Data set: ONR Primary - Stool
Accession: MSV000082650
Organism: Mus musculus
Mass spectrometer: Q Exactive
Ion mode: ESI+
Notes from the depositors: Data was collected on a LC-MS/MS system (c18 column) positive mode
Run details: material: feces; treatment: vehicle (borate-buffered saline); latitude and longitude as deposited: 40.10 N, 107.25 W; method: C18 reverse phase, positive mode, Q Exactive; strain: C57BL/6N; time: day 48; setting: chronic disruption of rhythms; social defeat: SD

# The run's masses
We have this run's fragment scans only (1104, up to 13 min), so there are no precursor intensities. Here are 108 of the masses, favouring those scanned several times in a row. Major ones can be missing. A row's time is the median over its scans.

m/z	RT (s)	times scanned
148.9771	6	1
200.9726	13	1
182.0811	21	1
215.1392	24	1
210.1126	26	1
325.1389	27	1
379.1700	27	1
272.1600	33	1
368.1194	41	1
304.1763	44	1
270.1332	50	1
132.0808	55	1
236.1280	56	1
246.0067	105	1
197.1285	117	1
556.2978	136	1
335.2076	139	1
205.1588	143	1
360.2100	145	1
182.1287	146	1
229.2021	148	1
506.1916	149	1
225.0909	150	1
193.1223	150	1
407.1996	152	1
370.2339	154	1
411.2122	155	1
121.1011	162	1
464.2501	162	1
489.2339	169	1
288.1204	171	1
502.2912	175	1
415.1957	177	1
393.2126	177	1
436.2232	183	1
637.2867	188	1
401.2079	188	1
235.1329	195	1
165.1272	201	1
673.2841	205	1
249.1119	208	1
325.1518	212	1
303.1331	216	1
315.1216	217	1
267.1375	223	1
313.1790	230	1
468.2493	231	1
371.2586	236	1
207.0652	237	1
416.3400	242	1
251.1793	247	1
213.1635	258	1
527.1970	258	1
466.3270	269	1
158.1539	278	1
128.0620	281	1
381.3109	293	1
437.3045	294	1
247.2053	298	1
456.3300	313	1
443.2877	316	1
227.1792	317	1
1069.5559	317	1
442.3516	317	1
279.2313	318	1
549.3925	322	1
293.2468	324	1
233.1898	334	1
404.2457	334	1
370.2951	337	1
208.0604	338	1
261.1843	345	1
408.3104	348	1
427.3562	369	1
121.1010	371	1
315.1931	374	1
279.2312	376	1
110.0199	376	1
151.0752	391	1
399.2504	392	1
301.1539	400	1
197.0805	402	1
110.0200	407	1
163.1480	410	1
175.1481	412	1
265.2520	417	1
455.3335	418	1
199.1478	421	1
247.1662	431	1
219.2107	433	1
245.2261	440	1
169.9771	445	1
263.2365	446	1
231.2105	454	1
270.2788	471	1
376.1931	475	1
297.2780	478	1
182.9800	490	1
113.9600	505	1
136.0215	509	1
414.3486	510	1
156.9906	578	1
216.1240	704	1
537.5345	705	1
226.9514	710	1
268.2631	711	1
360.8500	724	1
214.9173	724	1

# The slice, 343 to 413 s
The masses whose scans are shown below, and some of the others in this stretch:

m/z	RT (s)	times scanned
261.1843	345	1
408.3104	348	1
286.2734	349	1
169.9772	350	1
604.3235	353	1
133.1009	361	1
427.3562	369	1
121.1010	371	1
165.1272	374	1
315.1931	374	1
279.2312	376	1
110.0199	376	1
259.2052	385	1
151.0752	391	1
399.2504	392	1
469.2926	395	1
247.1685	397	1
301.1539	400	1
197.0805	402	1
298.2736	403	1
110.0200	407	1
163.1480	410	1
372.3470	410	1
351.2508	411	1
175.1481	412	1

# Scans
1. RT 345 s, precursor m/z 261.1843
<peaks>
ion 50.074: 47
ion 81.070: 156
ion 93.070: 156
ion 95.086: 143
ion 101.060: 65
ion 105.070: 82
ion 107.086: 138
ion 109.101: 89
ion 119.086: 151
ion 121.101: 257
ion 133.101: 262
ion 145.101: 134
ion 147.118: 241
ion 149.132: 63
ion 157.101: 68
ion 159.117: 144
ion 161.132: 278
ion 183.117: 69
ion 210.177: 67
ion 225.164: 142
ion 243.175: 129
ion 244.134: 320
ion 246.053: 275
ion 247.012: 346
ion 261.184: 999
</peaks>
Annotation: Composition C17H25O2+; not identified further. Possibly formed in the source. Estimated probability 0.99.
Peaks: 261.184 = C17H25O2+ (precursor) | 243.175 = C17H23O+ | 225.164 = C17H21+ | 183.117 = C14H15+ | 161.132 = C12H17+ | 159.117 = C12H15+ | 157.101 = C12H13+ | 149.132 = C11H17+ | 147.118 = C11H15+ | 145.101 = C11H13+ | 133.101 = C10H13+ | 121.101 = C9H13+ | 119.086 = C9H11+ | 109.101 = C8H13+ | 107.086 = C8H11+ | 105.070 = C8H9+ | 101.060 = C5H9O2+ | 95.086 = C7H11+ | 93.070 = C7H9+ | 81.070 = C6H9+

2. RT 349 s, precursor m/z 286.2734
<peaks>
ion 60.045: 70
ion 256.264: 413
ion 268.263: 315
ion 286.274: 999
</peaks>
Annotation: C17H36NO2+; most likely C17H35NO2 as [M+H]+. No structure assigned. Estimated probability 0.85.
Peaks: 286.274 = C17H36NO2+ (precursor) | 268.263 = C17H34NO+ | 256.264 = C16H34NO+ | 60.045 = C2H6NO+

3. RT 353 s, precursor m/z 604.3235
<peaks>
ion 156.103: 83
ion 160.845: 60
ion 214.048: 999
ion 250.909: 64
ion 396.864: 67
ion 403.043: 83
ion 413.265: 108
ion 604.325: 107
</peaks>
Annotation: C34H47NNaO7+; most likely C34H47NO7 as [M+Na]+. No structure assigned. This scan alone may not settle the call. Estimated probability 0.76.
Peaks: 604.325 = C34H47NNaO7+ (precursor) | 413.265 = C24H38NaO4+ | 214.048 = C10H9NNaO3+ | 156.103 = C8H14NO2+
Ranked candidates for C34H47NO7 [M+Na]+: CC(CCC(=O)O)C1CCC2C3C(O)CC4CC(OC(=O)CC5C(=O)Nc6ccccc65)CCC4(C)C3CC(O)C12C (in silico), p=10% | not listed, p=90%

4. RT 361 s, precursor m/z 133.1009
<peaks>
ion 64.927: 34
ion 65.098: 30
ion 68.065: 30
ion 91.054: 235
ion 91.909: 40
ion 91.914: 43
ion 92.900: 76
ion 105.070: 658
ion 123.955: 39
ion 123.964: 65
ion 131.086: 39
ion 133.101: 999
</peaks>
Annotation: Composition C10H13+; not identified further. This scan alone may not settle the call. Estimated probability 0.98.
Peaks: 133.101 = C10H13+ (precursor) | 105.070 = C8H9+ | 91.054 = C7H7+
Ranked candidates: 4-tert-Butylphenol, CC(C)(C)c1ccc(O)cc1 as [M+H-H2O]+, p=16% | Cuminyl alcohol, CC(C)c1ccc(CO)cc1 as [M+H-H2O]+, p=5% | 2-Methyl-1-phenylpropan-2-ol, CC(C)(O)Cc1ccccc1 as [M+H-H2O]+, p=5% | Dicyclopentadiene, C1=CC2C3C=CC(C3)C2C1 as [M+H]+, p=4% | not listed, p=70%

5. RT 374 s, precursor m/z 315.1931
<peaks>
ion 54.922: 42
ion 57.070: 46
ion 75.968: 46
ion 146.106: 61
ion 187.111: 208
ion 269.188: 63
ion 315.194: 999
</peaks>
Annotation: Ion formula probably C18H28NaO3+. Estimated probability 0.65.
Peaks: 315.194 = C18H28NaO3+ (precursor) | 269.188 = C17H26NaO+ | 187.111 = C13H15O+ | 57.070 = C4H9+

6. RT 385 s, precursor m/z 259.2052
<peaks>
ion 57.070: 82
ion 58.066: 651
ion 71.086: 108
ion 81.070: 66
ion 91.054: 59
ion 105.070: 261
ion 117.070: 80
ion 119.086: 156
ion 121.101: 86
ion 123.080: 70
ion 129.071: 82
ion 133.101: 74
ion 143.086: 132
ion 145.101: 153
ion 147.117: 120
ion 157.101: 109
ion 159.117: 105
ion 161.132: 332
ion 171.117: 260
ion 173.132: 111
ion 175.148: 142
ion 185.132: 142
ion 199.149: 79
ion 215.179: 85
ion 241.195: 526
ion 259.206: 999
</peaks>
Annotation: Composition C18H27O+; not identified further. Estimated probability 1.00.
Peaks: 259.206 = C18H27O+ (precursor) | 241.195 = C18H25+ | 215.179 = C16H23+ | 199.149 = C15H19+ | 185.132 = C14H17+ | 175.148 = C13H19+ | 173.132 = C13H17+ | 171.117 = C13H15+ | 161.132 = C12H17+ | 159.117 = C12H15+ | 157.101 = C12H13+ | 147.117 = C11H15+ | 145.101 = C11H13+ | 143.086 = C11H11+ | 133.101 = C10H13+ | 123.080 = C8H11O+ | 121.101 = C9H13+ | 119.086 = C9H11+ | 117.070 = C9H9+ | 105.070 = C8H9+ | 91.054 = C7H7+ | 81.070 = C6H9+ | 71.086 = C5H11+ | 57.070 = C4H9+

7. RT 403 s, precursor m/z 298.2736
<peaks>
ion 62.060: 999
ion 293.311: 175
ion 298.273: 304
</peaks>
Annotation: A weak lead: NAE 16:1, C18H35NO2, [M+H]+. This scan alone may not settle the call. Estimated probability 0.67.
Peaks: 298.273 = C18H36NO2+ (precursor) | 62.060 = C2H8NO+

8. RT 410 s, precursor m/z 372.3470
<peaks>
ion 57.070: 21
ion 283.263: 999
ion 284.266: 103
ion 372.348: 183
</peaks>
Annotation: Likely 2-hexadecanoyloxyethyl-(2-hydroxyethyl)-dimethylazanium, CCCCCCCCCCCCCCCC(=O)OCC[N+](C)(C)CCO or a close isomer (C22H46NO3, [M]+). Estimated probability 0.79.
Peaks: 372.348 = C22H46NO3+ (precursor) | 283.263 = C18H35O2+

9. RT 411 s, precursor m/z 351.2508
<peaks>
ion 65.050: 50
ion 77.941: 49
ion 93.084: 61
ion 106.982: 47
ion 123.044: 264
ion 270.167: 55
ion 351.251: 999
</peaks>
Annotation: Ion formula probably C19H36NaO4+. This scan alone may not settle the call. Estimated probability 0.80.
Peaks: 351.251 = C19H36NaO4+ (precursor) | 123.044 = C7H7O2+
Ranked candidates for C19H36O4 [M+Na]+: 3,9-dihexyl-2,4,8,10-tetraoxaspiro[5.5]undecane, CCCCCCC1OCC2(CO1)COC(CCCCCC)OC2, p=15% | not listed, p=85%

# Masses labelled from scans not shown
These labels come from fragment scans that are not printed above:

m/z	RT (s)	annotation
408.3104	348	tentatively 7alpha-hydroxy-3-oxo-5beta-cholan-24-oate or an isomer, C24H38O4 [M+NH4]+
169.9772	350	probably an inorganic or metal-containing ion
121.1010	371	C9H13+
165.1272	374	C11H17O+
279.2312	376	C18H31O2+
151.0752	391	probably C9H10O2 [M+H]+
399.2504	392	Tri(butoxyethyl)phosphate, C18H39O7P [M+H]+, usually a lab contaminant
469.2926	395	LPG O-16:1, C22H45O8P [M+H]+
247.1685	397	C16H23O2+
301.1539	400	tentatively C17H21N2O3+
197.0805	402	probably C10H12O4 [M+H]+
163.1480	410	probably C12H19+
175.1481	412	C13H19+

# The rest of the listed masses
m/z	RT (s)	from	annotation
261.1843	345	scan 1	C17H25O2+
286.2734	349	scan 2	probably C17H35NO2 [M+H]+
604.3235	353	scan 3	probably C34H47NO7 [M+Na]+
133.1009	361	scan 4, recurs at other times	probably C10H13+ (perhaps background, or a peak's tail)
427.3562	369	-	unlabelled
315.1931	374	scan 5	tentatively C18H28NaO3+
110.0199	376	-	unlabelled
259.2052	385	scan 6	C18H27O+
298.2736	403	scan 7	tentatively NAE 16:1, C18H35NO2 [M+H]+
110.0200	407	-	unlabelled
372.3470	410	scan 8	likely 2-hexadecanoyloxyethyl-(2-hydroxyethyl)-dimethylazanium or an isomer, C22H46NO3 [M]+
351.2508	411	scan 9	tentatively C19H36NaO4+